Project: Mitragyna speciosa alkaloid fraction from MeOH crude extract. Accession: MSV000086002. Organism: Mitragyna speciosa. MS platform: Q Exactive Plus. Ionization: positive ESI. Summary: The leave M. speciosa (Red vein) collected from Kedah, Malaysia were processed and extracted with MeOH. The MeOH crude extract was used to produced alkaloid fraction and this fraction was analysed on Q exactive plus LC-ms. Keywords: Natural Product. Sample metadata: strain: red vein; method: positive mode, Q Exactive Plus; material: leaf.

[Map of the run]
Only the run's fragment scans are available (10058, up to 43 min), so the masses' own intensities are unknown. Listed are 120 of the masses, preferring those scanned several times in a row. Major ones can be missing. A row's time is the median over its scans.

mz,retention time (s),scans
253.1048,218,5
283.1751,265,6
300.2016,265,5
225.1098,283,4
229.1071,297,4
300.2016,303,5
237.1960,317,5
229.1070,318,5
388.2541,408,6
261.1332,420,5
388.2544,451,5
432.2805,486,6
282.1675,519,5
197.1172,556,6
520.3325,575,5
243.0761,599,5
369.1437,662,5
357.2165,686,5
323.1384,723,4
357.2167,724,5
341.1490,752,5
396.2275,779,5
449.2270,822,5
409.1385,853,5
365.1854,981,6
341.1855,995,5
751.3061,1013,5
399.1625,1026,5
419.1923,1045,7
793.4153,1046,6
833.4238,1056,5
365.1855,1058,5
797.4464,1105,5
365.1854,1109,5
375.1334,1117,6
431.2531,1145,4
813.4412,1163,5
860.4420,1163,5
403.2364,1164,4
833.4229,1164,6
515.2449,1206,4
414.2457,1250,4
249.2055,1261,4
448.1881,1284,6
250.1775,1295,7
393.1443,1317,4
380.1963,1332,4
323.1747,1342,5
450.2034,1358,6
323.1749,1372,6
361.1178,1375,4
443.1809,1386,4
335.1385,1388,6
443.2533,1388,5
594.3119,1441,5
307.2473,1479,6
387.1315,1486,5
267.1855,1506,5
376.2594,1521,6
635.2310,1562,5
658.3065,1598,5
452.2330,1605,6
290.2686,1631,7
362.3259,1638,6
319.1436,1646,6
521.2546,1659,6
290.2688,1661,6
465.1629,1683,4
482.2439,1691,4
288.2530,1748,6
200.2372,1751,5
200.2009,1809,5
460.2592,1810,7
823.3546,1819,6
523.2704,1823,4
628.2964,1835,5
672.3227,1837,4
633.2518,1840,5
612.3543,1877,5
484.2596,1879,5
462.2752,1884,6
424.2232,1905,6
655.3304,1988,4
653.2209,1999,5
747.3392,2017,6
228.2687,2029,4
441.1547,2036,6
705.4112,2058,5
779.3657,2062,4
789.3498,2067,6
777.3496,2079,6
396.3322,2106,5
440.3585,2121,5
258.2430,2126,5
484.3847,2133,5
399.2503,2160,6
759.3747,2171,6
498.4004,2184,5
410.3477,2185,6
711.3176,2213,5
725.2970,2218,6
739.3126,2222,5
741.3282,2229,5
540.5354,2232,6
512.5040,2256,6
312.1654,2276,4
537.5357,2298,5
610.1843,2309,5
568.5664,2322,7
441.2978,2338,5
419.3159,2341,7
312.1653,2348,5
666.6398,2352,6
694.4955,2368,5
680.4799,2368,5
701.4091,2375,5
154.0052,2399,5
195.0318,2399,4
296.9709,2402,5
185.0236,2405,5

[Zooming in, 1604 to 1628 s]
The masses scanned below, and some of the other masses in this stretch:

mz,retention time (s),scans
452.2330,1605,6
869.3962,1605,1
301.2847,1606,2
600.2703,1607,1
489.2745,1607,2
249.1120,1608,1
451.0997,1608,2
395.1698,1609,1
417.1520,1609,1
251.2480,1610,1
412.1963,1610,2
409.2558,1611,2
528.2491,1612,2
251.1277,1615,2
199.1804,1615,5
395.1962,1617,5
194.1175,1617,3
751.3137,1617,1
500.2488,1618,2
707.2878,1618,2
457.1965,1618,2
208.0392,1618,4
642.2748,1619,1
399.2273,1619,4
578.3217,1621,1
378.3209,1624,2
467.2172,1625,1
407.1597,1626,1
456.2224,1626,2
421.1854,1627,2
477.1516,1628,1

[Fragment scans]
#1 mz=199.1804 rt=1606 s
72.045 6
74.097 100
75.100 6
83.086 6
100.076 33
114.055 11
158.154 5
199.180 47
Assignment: Ion C11H23N2O+, likely [M+H]+ of C11H22N2O; structure open.
Chance of each structure for C11H22N2O [M+H]+: 3-cyclohexyl-1,1-diethylurea, CCN(CC)C(=O)NC1CCCCC1: 20%; not listed: 80%
Peaks: 72.045 C3H6NO+; 74.097 C4H12N+; 83.086 C6H11+; 100.076 C5H10NO+ loss of C6H13N; 158.154 C9H20NO+ loss of C2H3N; 199.180 C11H23N2O+ (precursor)

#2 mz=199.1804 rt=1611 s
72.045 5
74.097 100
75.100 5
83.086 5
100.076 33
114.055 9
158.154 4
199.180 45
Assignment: Ion C11H23N2O+, likely [M+H]+ of C11H22N2O; structure open.
Chance of each structure for C11H22N2O [M+H]+: 3-cyclohexyl-1,1-diethylurea, CCN(CC)C(=O)NC1CCCCC1: 20%; not listed: 80%
Peaks: 72.045 C3H6NO+; 74.097 C4H12N+; 83.086 C6H11+; 100.076 C5H10NO+ loss of C6H13N; 158.154 C9H20NO+ loss of C2H3N; 199.180 C11H23N2O+ (precursor)

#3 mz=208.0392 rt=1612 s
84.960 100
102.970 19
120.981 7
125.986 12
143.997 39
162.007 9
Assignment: Probably not a sample metabolite as such: calcium adduct ion, CaC7H10N3O2+.

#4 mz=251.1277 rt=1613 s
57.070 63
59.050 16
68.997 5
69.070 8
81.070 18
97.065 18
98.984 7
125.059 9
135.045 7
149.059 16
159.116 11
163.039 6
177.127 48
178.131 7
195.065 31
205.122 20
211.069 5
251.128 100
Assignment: Ion C14H19O4+, likely [M+H]+ of C14H18O4; structure open.
Chance of each structure for C14H18O4 [M+H]+: 3,6-ditert-butylfuro[3,2-b]furan-2,5-dione, CC(C)(C)C1=C2OC(=O)C(C(C)(C)C)=C2OC1=O: 23%; 1,4-ditert-butylfuro[3,4-c]furan-3,6-dione, CC(C)(C)C1=C2C(=O)OC(C(C)(C)C)=C2C(=O)O1: 9%; not listed: 68%
Peaks: 57.070 C4H9+; 59.050 C3H7O+; 68.997 C3HO2+; 69.070 C5H9+; 81.070 C6H9+; 97.065 C6H9O+; 125.059 C7H9O2+; 135.045 C8H7O2+; 149.059 C9H9O2+; 159.116 C12H15+ loss of C2H4O4; 163.039 C9H7O3+ loss of C5H12O; 177.127 C12H17O+ loss of C2H2O3; 195.065 C10H11O4+ loss of C4H8; 205.122 C13H17O2+ loss of CH2O2; 251.128 C14H19O4+ (precursor)

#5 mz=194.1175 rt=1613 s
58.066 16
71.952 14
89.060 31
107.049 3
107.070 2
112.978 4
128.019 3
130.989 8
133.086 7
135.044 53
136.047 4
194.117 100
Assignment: Best ion formula, uncertain: C11H16NO2+. The call may need more than this one scan.
Peaks: 58.066 C3H8N+; 107.049 C7H7O+ loss of C4H9NO; 135.044 C8H7O2+ loss of C3H9N; 194.117 C11H16NO2+ (precursor)

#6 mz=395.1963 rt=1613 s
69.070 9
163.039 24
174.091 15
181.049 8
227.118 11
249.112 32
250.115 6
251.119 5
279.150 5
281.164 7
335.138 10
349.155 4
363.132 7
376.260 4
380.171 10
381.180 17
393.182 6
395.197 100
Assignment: Ion C23H27N2O4+, likely [M+H]+ of C23H26N2O4; structure open.
Peaks: 69.070 C5H9+; 163.039 C9H7O3+; 174.091 C11H12NO+; 181.049 C9H9O4+; 227.118 C14H15N2O+; 249.112 C14H17O4+; 279.150 C18H19N2O+; 281.164 C18H21N2O+; 335.138 C20H19N2O3+ loss of C3H8O; 349.155 C21H21N2O3+ loss of C2H6O; 380.171 C22H24N2O4+•; 381.180 C22H25N2O4+ loss of CH2; 395.197 C23H27N2O4+ (precursor)

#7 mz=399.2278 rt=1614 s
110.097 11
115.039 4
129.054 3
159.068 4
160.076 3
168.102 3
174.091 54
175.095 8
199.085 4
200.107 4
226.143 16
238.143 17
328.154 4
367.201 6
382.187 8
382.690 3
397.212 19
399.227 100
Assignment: C23H30N2O4, [M+H]+: Mitragynine or an isomer (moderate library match). CCC1CN2CCc3c([nH]c4cccc(OC)c34)C2CC1C(=COC)C(=O)OC.
Peaks: 110.097 C7H12N+; 129.054 C6H9O3+; 160.076 C10H10NO+; 168.102 C9H14NO2+; 174.091 C11H12NO+; 200.107 C13H14NO+; 226.143 C12H20NO3+; 238.143 C13H20NO3+; 328.154 C19H22NO4+ loss of C4H9N; 367.201 C22H27N2O3+ loss of CH4O; 399.227 C23H31N2O4+ (precursor)

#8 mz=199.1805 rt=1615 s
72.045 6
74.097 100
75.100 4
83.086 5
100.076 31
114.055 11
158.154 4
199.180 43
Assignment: Ion C11H23N2O+, likely [M+H]+ of C11H22N2O; structure open.
Chance of each structure for C11H22N2O [M+H]+: 3-cyclohexyl-1,1-diethylurea, CCN(CC)C(=O)NC1CCCCC1: 20%; not listed: 80%
Peaks: 72.045 C3H6NO+; 74.097 C4H12N+; 83.086 C6H11+; 100.076 C5H10NO+ loss of C6H13N; 158.154 C9H20NO+ loss of C2H3N; 199.180 C11H23N2O+ (precursor)

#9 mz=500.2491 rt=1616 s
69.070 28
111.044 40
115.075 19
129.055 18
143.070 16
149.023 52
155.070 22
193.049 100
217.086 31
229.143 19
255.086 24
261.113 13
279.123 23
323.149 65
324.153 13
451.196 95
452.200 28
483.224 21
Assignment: Ion C24H38NO10+, likely [M+NH4]+ of C24H34O10; structure open.
Peaks: 69.070 C5H9+; 111.044 C6H7O2+; 115.075 C6H11O2+; 129.055 C6H9O3+; 143.070 C7H11O3+; 149.023 C8H5O3+; 155.070 C8H11O3+; 193.049 C10H9O4+; 217.086 C13H13O3+; 229.143 C12H21O4+; 255.086 C12H15O6+; 261.113 C15H17O4+; 279.123 C15H19O5+; 323.149 C17H23O6+; 451.196 C23H31O9+; 483.224 C24H35O10+ loss of NH3

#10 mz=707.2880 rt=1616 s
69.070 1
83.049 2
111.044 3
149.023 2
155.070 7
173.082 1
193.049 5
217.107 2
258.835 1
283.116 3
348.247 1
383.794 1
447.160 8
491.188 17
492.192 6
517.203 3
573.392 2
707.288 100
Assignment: Small ions: 111.044 C6H7O2+, 83.049 C5H7O+, 69.070 C5H9+.

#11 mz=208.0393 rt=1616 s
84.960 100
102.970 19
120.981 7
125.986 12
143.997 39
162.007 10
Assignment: Probably not a sample metabolite as such: calcium adduct ion, CaC7H10N3O2+.

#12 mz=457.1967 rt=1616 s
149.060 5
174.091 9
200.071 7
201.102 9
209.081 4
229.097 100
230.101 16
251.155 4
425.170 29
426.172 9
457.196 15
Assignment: Ion C24H29N2O7+, likely [M+H]+ of C24H28N2O7; structure open.
Peaks: 149.060 C9H9O2+; 174.091 C11H12NO+; 200.071 C12H10NO2+; 201.102 C12H13N2O+; 209.081 C11H13O4+; 229.097 C13H13N2O2+; 251.155 C17H19N2+; 425.170 C23H25N2O6+ loss of CH4O; 457.196 C24H29N2O7+ (precursor)

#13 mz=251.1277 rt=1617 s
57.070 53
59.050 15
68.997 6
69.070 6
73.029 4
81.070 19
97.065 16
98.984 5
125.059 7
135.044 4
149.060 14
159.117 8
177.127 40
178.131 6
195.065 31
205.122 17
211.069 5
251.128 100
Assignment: Ion C14H19O4+, likely [M+H]+ of C14H18O4; structure open.
Chance of each structure for C14H18O4 [M+H]+: 3,6-ditert-butylfuro[3,2-b]furan-2,5-dione, CC(C)(C)C1=C2OC(=O)C(C(C)(C)C)=C2OC1=O: 23%; 1,4-ditert-butylfuro[3,4-c]furan-3,6-dione, CC(C)(C)C1=C2C(=O)OC(C(C)(C)C)=C2C(=O)O1: 9%; not listed: 68%
Peaks: 57.070 C4H9+; 59.050 C3H7O+; 68.997 C3HO2+; 69.070 C5H9+; 73.029 C3H5O2+; 81.070 C6H9+; 97.065 C6H9O+; 125.059 C7H9O2+; 135.044 C8H7O2+; 149.060 C9H9O2+; 159.117 C12H15+ loss of C2H4O4; 177.127 C12H17O+ loss of C2H2O3; 195.065 C10H11O4+ loss of C4H8; 205.122 C13H17O2+ loss of CH2O2; 251.128 C14H19O4+ (precursor)

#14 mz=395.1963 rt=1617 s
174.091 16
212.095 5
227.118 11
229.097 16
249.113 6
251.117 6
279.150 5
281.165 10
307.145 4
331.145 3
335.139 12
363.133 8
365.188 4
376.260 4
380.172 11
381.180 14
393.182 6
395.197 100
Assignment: Ion C23H27N2O4+, likely [M+H]+ of C23H26N2O4; structure open.
Peaks: 174.091 C11H12NO+; 212.095 C13H12N2O+•; 227.118 C14H15N2O+; 229.097 C13H13N2O2+; 249.113 C14H17O4+; 251.117 C16H15N2O+; 279.150 C18H19N2O+; 281.165 C18H21N2O+; 307.145 C19H19N2O2+ loss of C4H8O2; 331.145 C21H19N2O2+; 335.139 C20H19N2O3+ loss of C3H8O; 365.188 C22H25N2O3+ loss of CH2O; 380.172 C22H24N2O4+•; 381.180 C22H25N2O4+ loss of CH2; 395.197 C23H27N2O4+ (precursor)

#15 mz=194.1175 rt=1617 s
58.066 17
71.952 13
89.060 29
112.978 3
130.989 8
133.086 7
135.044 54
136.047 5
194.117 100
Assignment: Best ion formula, uncertain: C11H16NO2+. The call may need more than this one scan.
Chance of each structure for C11H16NO2 [M]+: (4-carboxyphenyl)methyl-trimethylazanium, C[N+](C)(C)Cc1ccc(C(=O)O)cc1: 11%; not listed: 89%
Peaks: 58.066 C3H8N+; 135.044 C8H7O2+ loss of C3H9N; 194.117 C11H16NO2+ (precursor)

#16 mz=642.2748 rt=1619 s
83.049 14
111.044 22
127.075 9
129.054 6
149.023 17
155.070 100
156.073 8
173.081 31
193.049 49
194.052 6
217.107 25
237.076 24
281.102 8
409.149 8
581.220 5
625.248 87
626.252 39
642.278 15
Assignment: Losses from the precursor: NH3 to 625.248. Ranked ion formulas (unconfirmed): C28H45NNaO14+ 0.16.

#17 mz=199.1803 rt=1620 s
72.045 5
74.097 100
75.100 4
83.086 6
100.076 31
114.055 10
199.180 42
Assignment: Ion C11H23N2O+, likely [M+H]+ of C11H22N2O; structure open.
Chance of each structure for C11H22N2O [M+H]+: 3-cyclohexyl-1,1-diethylurea, CCN(CC)C(=O)NC1CCCCC1: 20%; not listed: 80%
Peaks: 72.045 C3H6NO+; 74.097 C4H12N+; 83.086 C6H11+; 100.076 C5H10NO+ loss of C6H13N; 199.180 C11H23N2O+ (precursor)

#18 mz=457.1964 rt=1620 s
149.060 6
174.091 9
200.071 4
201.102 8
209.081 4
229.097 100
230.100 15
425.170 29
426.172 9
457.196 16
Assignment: Ion C24H29N2O7+, likely [M+H]+ of C24H28N2O7; structure open.
Peaks: 149.060 C9H9O2+; 174.091 C11H12NO+; 200.071 C12H10NO2+; 201.102 C12H13N2O+; 209.081 C11H13O4+; 229.097 C13H13N2O2+; 425.170 C23H25N2O6+ loss of CH4O; 457.196 C24H29N2O7+ (precursor)

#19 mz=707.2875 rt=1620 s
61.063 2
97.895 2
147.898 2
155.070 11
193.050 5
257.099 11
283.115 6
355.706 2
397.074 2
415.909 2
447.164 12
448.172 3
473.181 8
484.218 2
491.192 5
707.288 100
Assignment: Ranked ion formulas (unconfirmed): C33H48NaO15+ 0.24.

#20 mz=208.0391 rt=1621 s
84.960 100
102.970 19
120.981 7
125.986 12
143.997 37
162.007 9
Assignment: Probably not a sample metabolite as such: calcium adduct ion, CaC7H10N3O2+.

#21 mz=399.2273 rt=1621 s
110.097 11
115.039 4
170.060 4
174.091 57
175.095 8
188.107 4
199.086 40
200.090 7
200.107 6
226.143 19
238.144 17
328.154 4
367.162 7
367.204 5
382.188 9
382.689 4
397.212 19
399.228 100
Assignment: [M+H]+ of C23H30N2O4. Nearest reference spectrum Mitragynine, CCC1CN2CCc3c([nH]c4cccc(OC)c34)C2CC1C(=COC)C(=O)OC; the fit is partial, so an isomer is as likely.
Peaks: 110.097 C7H12N+; 174.091 C11H12NO+; 200.107 C13H14NO+; 226.143 C12H20NO3+; 238.144 C13H20NO3+; 328.154 C19H22NO4+ loss of C4H9N; 367.204 C22H27N2O3+ loss of CH4O; 399.228 C23H31N2O4+ (precursor)

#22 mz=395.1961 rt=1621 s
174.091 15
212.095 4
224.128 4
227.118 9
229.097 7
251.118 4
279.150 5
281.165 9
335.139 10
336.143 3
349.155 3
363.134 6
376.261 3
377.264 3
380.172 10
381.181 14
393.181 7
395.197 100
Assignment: Ion C23H27N2O4+, likely [M+H]+ of C23H26N2O4; structure open.
Peaks: 174.091 C11H12NO+; 212.095 C13H12N2O+•; 224.128 C12H18NO3+; 227.118 C14H15N2O+; 229.097 C13H13N2O2+; 251.118 C16H15N2O+; 279.150 C18H19N2O+; 281.165 C18H21N2O+; 335.139 C20H19N2O3+ loss of C3H8O; 349.155 C21H21N2O3+ loss of C2H6O; 380.172 C22H24N2O4+•; 381.181 C22H25N2O4+ loss of CH2; 395.197 C23H27N2O4+ (precursor)

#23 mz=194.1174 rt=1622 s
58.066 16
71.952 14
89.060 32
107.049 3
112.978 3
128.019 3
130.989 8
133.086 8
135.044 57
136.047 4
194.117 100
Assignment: Best ion formula, uncertain: C11H16NO2+. The call may need more than this one scan.
Peaks: 58.066 C3H8N+; 107.049 C7H7O+ loss of C4H9NO; 135.044 C8H7O2+ loss of C3H9N; 194.117 C11H16NO2+ (precursor)

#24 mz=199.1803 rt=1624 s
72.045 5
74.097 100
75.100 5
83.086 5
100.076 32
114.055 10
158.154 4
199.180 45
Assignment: Ion C11H23N2O+, likely [M+H]+ of C11H22N2O; structure open.
Chance of each structure for C11H22N2O [M+H]+: 3-cyclohexyl-1,1-diethylurea, CCN(CC)C(=O)NC1CCCCC1: 20%; not listed: 80%
Peaks: 72.045 C3H6NO+; 74.097 C4H12N+; 83.086 C6H11+; 100.076 C5H10NO+ loss of C6H13N; 158.154 C9H20NO+ loss of C2H3N; 199.180 C11H23N2O+ (precursor)

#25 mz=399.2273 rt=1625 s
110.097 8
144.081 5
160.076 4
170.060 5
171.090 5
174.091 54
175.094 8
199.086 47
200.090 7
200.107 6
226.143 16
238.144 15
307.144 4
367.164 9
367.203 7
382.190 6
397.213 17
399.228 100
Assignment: [M+H]+ of C23H30N2O4; probably Mitragynine, CCC1CN2CCc3c([nH]c4cccc(OC)c34)C2CC1C(=COC)C(=O)OC or a near isomer.
Peaks: 110.097 C7H12N+; 144.081 C10H10N+; 160.076 C10H10NO+; 170.060 C11H8NO+; 174.091 C11H12NO+; 199.086 C12H11N2O+; 200.107 C13H14NO+; 226.143 C12H20NO3+; 238.144 C13H20NO3+; 367.203 C22H27N2O3+ loss of CH4O; 399.228 C23H31N2O4+ (precursor)

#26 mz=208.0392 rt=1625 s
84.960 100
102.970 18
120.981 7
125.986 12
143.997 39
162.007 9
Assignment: Probably not a sample metabolite as such: calcium adduct ion, CaC7H10N3O2+.

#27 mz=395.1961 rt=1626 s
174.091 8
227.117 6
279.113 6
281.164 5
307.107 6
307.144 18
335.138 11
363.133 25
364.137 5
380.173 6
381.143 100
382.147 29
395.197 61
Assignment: Best ion formula, uncertain: C23H27N2O4+. A better scan would help confirm this. Much of the strong signal is not assigned to this ion.

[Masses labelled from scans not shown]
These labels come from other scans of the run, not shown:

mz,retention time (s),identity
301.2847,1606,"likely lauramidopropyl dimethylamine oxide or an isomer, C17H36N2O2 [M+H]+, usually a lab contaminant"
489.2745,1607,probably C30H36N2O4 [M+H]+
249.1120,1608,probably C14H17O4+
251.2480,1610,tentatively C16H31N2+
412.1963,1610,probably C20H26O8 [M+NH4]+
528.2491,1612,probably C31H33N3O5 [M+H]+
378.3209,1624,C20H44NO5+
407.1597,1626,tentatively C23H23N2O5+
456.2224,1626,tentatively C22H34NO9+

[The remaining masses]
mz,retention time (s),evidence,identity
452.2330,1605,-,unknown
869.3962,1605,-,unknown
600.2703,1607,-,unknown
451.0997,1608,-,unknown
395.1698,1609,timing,probably [M+H]+ of the molecule that gives 412.1963 (C20H26O8)
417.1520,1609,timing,probably [M+Na]+ of the molecule that gives 412.1963 (C20H26O8)
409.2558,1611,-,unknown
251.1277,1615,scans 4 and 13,probably C14H18O4 [M+H]+
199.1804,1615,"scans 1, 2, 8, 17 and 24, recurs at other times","probably C11H22N2O [M+H]+ (perhaps background, or a peak's tail)"
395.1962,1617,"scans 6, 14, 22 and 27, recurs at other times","probably C23H26N2O4 [M+H]+ (perhaps background, or a peak's tail)"
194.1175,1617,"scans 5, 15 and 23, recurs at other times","tentatively C11H16NO2+ (perhaps background, or a peak's tail)"
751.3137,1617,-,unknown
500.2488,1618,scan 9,probably C24H34O10 [M+NH4]+
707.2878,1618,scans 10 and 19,unknown
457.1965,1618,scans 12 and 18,probably C24H28N2O7 [M+H]+
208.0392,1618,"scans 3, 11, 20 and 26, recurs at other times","probably a calcium adduct ion (perhaps background, or a peak's tail)"
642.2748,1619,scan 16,unknown
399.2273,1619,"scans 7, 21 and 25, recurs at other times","likely Mitragynine or an isomer, C23H30N2O4 [M+H]+ (perhaps background, or a peak's tail)"
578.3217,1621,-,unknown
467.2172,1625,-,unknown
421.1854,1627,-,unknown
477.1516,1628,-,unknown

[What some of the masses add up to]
- At 1610 s, 3 masses probably come from one molecule, C20H26O8: 412.1963 [M+NH4]+, 395.1698 [M+H]+ and 417.1520 [M+Na]+.